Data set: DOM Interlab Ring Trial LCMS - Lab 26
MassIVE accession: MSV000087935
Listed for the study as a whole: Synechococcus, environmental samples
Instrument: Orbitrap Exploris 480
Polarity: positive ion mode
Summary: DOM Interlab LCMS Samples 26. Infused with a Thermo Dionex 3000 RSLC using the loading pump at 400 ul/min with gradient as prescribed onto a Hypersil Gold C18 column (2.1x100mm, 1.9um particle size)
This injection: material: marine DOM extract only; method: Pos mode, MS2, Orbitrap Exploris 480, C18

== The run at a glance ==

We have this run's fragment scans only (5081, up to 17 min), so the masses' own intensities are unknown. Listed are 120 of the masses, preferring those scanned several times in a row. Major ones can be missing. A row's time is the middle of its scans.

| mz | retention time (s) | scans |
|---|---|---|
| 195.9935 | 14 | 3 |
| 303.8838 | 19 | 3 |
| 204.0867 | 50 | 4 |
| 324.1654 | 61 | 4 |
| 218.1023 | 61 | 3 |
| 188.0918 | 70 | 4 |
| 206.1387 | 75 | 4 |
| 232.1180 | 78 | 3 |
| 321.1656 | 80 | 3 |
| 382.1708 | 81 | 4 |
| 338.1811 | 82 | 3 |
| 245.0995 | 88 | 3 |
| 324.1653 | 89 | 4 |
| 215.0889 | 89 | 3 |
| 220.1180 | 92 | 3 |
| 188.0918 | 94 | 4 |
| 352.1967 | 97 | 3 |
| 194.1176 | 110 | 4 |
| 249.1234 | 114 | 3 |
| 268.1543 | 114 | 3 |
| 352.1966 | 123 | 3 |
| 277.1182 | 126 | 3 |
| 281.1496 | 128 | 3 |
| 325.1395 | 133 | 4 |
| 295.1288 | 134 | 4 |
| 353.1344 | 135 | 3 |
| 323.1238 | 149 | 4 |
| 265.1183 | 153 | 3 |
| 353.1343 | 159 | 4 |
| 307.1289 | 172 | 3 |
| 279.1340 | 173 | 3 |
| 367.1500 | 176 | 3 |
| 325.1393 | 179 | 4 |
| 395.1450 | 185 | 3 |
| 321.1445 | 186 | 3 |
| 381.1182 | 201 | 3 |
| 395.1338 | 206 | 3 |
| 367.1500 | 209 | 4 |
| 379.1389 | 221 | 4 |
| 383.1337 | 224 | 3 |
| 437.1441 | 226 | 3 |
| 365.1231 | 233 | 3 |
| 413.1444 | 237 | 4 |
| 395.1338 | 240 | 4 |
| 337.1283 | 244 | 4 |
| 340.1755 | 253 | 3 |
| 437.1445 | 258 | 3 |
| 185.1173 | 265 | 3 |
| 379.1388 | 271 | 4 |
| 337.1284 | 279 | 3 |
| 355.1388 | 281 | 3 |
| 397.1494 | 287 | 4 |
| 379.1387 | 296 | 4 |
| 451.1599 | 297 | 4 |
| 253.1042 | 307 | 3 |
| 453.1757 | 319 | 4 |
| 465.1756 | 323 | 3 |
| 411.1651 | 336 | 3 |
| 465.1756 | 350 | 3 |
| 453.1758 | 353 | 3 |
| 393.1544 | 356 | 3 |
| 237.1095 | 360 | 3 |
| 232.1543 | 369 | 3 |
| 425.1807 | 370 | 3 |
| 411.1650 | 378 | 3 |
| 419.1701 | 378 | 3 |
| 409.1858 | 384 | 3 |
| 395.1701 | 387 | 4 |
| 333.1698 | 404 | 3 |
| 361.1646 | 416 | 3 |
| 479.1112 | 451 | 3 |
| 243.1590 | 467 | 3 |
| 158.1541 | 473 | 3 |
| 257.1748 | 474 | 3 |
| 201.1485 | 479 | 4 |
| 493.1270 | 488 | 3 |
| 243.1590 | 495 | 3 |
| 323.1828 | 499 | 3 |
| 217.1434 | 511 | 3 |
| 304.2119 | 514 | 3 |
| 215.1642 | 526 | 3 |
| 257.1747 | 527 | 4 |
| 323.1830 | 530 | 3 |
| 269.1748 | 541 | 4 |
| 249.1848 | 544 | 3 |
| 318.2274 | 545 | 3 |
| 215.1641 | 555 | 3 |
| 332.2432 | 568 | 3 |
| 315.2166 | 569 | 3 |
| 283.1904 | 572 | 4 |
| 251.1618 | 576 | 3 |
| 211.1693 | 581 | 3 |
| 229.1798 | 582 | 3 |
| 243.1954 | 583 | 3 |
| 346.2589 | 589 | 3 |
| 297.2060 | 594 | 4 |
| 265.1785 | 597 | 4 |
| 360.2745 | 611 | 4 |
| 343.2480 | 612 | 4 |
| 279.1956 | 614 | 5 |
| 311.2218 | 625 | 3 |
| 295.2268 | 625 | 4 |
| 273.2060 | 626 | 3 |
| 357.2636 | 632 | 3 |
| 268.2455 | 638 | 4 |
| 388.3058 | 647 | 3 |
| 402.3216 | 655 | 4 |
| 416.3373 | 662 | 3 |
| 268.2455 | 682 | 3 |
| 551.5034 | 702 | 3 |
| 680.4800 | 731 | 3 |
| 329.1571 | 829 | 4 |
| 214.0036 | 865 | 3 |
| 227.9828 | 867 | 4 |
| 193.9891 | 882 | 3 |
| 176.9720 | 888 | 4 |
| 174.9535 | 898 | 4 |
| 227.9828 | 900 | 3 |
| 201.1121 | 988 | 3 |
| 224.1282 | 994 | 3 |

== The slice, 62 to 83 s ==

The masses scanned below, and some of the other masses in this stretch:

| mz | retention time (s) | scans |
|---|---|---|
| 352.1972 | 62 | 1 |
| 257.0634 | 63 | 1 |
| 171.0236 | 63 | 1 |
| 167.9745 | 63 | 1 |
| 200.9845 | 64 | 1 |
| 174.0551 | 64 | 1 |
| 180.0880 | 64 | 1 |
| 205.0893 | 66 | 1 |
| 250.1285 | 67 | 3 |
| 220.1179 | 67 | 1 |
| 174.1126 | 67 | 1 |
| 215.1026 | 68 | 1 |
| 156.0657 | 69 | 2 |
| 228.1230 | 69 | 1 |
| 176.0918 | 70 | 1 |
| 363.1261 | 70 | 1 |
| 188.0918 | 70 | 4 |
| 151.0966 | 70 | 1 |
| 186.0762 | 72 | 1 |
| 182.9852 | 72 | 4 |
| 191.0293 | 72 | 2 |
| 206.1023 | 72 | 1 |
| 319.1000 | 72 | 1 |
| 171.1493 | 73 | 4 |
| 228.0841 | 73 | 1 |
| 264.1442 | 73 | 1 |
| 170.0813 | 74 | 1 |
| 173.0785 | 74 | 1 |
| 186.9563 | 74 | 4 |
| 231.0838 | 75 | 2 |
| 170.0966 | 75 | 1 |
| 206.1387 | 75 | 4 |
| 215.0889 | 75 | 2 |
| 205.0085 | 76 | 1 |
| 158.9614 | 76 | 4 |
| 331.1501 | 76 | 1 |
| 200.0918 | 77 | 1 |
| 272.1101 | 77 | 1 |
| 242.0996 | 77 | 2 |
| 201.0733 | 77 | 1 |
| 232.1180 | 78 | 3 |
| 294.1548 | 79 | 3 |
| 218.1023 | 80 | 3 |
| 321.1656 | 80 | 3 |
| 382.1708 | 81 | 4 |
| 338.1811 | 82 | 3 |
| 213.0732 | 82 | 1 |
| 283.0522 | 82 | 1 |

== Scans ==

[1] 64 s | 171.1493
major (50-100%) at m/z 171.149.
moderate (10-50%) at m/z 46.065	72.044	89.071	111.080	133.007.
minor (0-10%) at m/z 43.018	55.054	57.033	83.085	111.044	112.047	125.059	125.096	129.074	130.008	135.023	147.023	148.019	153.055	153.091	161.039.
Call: Ion C9H19N2O+, likely [M+H]+ of C9H18N2O; structure open. (p = 0.85).
Peak formulas, by exact mass: 43.018 = C2H3O+; 46.065 = C2H8N+; 55.054 = C4H7+; 57.033 = C3H5O+; 72.044 = C3H6NO+; 83.085 = C6H11+; 89.071 = C3H9N2O+; 111.080 = C7H11O+; 125.096 = C8H13O+; 171.149 = C9H19N2O+ (precursor)

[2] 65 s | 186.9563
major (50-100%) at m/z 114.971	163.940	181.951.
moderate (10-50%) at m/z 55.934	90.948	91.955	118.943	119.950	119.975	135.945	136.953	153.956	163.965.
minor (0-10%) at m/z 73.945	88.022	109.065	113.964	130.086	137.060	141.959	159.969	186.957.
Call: Reads as inorganic or metal-containing ion. (p = 0.80)

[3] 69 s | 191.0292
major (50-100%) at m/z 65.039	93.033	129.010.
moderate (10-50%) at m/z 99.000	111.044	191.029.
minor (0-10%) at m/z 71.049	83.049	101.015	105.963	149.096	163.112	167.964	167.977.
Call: Tentative formulas, best first: C7H12O2PS+, score 0.15; C8H12ClOS+, score 0.09. Fragments with one fitting formula: 65.039 C5H5+.

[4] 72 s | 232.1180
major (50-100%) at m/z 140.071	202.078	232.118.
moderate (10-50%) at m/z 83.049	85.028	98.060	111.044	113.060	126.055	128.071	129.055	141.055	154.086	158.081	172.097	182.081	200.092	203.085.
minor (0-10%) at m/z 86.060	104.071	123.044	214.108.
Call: The ion is C10H18NO5+. (p = 1.00).
Peak formulas, by exact mass: 83.049 = C5H7O+; 85.028 = C4H5O2+; 86.060 = C4H8NO+; 98.060 = C5H8NO+; 104.071 = C4H10NO2+; 111.044 = C6H7O2+; 113.060 = C6H9O2+; 123.044 = C7H7O2+; 126.055 = C6H8NO2+; 128.071 = C6H10NO2+; 129.055 = C6H9O3+; 140.071 = C7H10NO2+; 141.055 = C7H9O3+; 154.086 = C8H12NO2+; 158.081 = C7H12NO3+; 172.097 = C8H14NO3+; 182.081 = C9H12NO3+; 200.092 = C9H14NO4+; 214.108 = C10H16NO4+; 232.118 = C10H18NO5+ (precursor)

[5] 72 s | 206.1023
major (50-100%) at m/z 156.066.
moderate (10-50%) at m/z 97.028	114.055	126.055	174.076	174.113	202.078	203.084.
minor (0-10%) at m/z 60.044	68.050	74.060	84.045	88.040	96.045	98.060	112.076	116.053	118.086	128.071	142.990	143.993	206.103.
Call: Ion C8H16NO5+, likely [M+H]+ of C8H15NO5; structure open. (p = 0.92).
Ranked candidates for C8H15NO5 [M+H]+: COC1OC(CO)C(O)C1NC(C)=O 17%; N-(4,5-dihydroxy-6-methoxyoxan-3-yl)acetamide, COC1OCC(NC(C)=O)C(O)C1O 4%; none of these 79%
Peak formulas, by exact mass: 97.028 = C5H5O2+; 98.060 = C5H8NO+; 114.055 = C5H8NO2+; 126.055 = C6H8NO2+; 156.066 = C7H10NO3+; 174.076 = C7H12NO4+; 206.103 = C8H16NO5+ (precursor)

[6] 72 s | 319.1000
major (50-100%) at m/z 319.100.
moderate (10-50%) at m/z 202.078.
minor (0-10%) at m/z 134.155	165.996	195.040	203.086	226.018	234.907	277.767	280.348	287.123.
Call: Tentative formulas, best first: C17H19O4S+, score 0.33; C20H16ClN2+, score 0.11.

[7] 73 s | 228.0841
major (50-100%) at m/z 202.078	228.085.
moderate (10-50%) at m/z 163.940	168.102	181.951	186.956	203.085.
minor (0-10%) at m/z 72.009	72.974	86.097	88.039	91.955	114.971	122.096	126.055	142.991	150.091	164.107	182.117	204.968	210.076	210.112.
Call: Elutes with scan 5, and the two masses fit one molecule, C8H15NO5, as [M+H]+ there and [M+Na]+ here. The ion is then C8H15NNaO5+.

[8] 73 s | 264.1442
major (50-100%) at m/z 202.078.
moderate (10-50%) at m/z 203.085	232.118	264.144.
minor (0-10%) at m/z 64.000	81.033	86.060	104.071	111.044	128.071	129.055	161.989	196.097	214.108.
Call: Neutral losses: CH4O to 232.118. Fragments with one fitting formula: 129.055 C6H9O3+, 104.071 C4H10NO2+.

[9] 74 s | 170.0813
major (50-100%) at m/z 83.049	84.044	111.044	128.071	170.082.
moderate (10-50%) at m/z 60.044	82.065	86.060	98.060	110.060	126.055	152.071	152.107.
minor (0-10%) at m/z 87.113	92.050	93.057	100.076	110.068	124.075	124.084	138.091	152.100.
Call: The ion is C8H12NO3+. (p = 1.00).
Peak formulas, by exact mass: 60.044 = C2H6NO+; 82.065 = C5H8N+; 83.049 = C5H7O+; 84.044 = C4H6NO+; 86.060 = C4H8NO+; 92.050 = C6H6N+; 98.060 = C5H8NO+; 100.076 = C5H10NO+; 110.060 = C6H8NO+; 111.044 = C6H7O2+; 124.075 = C7H10NO+; 126.055 = C6H8NO2+; 128.071 = C6H10NO2+; 152.071 = C8H10NO2+; 170.082 = C8H12NO3+ (precursor)

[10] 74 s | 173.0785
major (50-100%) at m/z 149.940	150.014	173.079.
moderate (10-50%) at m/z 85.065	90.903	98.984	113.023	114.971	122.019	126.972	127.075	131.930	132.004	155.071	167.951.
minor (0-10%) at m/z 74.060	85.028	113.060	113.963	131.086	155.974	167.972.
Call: Tentative composition C6H14NaO4+. Much of the strong signal is not assigned to this ion.

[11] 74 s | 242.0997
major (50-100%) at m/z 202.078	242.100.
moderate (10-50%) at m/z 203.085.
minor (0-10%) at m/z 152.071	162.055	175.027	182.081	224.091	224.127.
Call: The ion is C9H17NNaO5+. Another ion of the same compound would help confirm this.

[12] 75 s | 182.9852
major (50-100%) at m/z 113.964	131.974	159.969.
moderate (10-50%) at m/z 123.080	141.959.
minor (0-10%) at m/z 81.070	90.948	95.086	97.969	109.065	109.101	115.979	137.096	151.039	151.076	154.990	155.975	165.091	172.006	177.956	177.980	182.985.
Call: Reads as inorganic or metal-containing ion. A better scan would help confirm this. (p = 0.78)

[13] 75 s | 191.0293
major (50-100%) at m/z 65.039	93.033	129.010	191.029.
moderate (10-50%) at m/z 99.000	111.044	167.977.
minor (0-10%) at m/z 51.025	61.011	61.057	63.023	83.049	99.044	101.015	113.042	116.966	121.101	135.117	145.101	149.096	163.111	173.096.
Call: Tentative formulas, best first: C7H12O2PS+, score 0.10. Fragments with one fitting formula: 65.039 C5H5+.

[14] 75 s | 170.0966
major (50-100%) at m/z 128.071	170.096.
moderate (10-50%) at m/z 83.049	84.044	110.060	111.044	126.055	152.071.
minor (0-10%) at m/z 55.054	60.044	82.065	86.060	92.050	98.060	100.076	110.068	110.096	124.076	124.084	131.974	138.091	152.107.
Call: Tentative composition C12H12N+. Much of the strong signal is not assigned to this ion.

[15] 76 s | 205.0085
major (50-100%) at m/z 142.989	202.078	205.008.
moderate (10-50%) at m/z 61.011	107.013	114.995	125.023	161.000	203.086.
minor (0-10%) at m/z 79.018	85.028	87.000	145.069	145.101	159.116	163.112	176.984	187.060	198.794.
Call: Likely calcium adduct ion: CaC5H11NO3S+. (p = 0.60)

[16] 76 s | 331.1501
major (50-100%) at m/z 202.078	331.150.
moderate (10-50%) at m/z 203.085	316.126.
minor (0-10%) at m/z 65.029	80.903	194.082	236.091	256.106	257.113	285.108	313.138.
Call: Tentative formulas, best first: C23H20FO+, score 0.33.

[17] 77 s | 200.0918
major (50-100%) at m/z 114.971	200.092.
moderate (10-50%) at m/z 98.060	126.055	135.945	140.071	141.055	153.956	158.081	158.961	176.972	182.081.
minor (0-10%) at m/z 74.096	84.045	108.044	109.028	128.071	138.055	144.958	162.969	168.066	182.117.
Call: The ion is C9H14NO4+.

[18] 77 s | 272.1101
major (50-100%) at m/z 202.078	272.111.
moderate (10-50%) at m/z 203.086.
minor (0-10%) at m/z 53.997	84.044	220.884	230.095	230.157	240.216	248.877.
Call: The ion is C10H19NNaO6+. Another ion of the same compound would help confirm this. Much of the strong signal is not assigned to this ion.

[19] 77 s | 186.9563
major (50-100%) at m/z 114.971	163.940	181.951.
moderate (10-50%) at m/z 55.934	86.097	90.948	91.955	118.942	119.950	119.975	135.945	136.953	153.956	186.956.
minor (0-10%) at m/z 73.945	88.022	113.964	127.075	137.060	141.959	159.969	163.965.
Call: Reads as inorganic or metal-containing ion. (p = 0.80)

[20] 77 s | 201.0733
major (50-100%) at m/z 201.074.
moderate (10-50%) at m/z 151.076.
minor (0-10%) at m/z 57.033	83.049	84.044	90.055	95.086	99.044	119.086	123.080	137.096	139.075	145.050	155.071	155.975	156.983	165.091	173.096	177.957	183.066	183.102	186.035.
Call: Fragments with one fitting formula: 145.050 C6H9O4+, 90.055 C3H8NO2+, 84.044 C4H6NO+, 57.033 C3H5O+.

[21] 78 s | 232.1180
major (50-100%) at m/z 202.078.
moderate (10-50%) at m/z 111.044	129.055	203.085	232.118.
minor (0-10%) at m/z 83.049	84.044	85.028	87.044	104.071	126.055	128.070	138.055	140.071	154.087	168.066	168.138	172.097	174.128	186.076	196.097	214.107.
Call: Tentative composition C10H18NO5+. Much of the strong signal is not assigned to this ion.

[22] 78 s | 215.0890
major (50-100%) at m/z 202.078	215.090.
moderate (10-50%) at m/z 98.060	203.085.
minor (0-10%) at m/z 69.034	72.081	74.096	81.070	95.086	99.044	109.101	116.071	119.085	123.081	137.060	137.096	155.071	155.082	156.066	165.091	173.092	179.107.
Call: Tentative composition C8H16NaO5+. This spectrum alone may not be enough to confirm it.

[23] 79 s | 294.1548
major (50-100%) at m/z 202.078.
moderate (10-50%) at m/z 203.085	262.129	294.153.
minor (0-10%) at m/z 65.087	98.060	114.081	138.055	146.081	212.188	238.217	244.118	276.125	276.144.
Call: Tentative composition C12H24NO7+.

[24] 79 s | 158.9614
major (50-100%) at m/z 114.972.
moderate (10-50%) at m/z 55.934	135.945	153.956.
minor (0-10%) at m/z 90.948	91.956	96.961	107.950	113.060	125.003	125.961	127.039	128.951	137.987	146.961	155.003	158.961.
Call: Reads as salt cluster ion. (p = 0.80)

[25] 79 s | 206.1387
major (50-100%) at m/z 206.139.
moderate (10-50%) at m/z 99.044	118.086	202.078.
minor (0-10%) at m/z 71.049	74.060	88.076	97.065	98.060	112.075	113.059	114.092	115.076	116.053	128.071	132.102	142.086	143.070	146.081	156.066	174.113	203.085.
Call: Tentative composition C9H20NO4+. (p = 0.80).
Peak formulas, by exact mass: 71.049 = C4H7O+; 74.060 = C3H8NO+; 88.076 = C4H10NO+; 97.065 = C6H9O+; 98.060 = C5H8NO+; 99.044 = C5H7O2+; 112.075 = C6H10NO+; 113.059 = C6H9O2+; 114.092 = C6H12NO+; 118.086 = C5H12NO2+; 128.071 = C6H10NO2+; 132.102 = C6H14NO2+; 142.086 = C7H12NO2+; 143.070 = C7H11O3+; 146.081 = C6H12NO3+; 174.113 = C8H16NO3+; 206.139 = C9H20NO4+ (precursor)

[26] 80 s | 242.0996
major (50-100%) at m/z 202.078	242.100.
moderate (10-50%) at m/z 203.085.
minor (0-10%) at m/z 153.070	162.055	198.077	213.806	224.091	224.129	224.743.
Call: The ion is C9H17NNaO5+. Another ion of the same compound would help confirm this. Much of the strong signal is not assigned to this ion.

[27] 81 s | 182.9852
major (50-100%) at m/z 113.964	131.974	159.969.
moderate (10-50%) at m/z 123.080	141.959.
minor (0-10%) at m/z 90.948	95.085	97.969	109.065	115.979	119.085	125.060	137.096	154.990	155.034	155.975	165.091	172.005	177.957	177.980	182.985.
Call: Reads as inorganic or metal-containing ion. A better scan would help confirm this. (p = 0.78)

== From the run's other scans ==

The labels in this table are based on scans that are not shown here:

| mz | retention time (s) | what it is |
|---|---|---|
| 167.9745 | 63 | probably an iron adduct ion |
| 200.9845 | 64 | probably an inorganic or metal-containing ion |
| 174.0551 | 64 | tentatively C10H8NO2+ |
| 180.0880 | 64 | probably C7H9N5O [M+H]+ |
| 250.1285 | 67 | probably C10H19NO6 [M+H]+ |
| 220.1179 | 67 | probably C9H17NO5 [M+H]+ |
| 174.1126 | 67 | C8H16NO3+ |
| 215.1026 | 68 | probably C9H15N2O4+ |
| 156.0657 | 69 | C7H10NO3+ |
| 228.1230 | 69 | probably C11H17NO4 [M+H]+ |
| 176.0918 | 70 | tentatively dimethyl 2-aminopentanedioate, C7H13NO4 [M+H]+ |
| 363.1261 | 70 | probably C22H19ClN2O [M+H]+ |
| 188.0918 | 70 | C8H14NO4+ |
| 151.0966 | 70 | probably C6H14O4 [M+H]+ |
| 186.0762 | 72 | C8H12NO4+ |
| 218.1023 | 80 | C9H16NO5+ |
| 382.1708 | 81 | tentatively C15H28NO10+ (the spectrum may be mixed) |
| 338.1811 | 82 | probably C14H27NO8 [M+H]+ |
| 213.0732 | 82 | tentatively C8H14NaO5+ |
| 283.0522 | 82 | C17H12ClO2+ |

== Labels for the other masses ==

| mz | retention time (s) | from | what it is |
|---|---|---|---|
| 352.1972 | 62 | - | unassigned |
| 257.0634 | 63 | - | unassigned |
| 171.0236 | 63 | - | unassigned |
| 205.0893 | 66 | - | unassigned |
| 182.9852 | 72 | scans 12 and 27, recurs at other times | probably an inorganic or metal-containing ion (perhaps background, or a peak's tail) |
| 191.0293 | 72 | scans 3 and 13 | unassigned |
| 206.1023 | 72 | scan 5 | probably C8H15NO5 [M+H]+ |
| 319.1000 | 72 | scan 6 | unassigned |
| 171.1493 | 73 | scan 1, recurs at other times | probably C9H18N2O [M+H]+ (perhaps background, or a peak's tail) |
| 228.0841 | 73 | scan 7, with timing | probably [M+Na]+ of the molecule that gives 206.1023 (C8H15NO5) |
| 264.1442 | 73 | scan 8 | unassigned |
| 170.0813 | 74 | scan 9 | C8H12NO3+ |
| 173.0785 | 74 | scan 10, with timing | probably [M+Na]+ of the molecule that gives 151.0966 (C6H14O4) |
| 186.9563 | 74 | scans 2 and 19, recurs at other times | probably an inorganic or metal-containing ion (perhaps background, or a peak's tail) |
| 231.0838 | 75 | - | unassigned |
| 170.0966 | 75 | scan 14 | tentatively C12H12N+ (the spectrum may be mixed) |
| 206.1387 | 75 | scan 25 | tentatively C9H20NO4+ |
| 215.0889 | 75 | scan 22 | tentatively C8H16NaO5+ |
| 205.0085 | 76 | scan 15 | probably a calcium adduct ion |
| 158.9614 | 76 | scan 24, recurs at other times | probably a salt cluster ion (perhaps background, or a peak's tail) |
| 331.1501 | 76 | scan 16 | unassigned |
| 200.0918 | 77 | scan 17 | probably C9H14NO4+ |
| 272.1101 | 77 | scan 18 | probably C10H19NNaO6+ (the spectrum may be mixed) |
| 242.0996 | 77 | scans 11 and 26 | probably C9H17NNaO5+ |
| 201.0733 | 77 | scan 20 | unassigned |
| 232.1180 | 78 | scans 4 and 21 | C10H18NO5+ |
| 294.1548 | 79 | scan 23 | tentatively C12H24NO7+ |
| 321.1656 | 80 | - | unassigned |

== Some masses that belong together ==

- At 70 s, 2 masses probably come from one molecule, C6H14O4: 151.0966 [M+H]+ and 173.0785 [M+Na]+.
- At 72 s, 2 masses probably come from one molecule, C8H15NO5: 206.1023 [M+H]+ and 228.0841 [M+Na]+.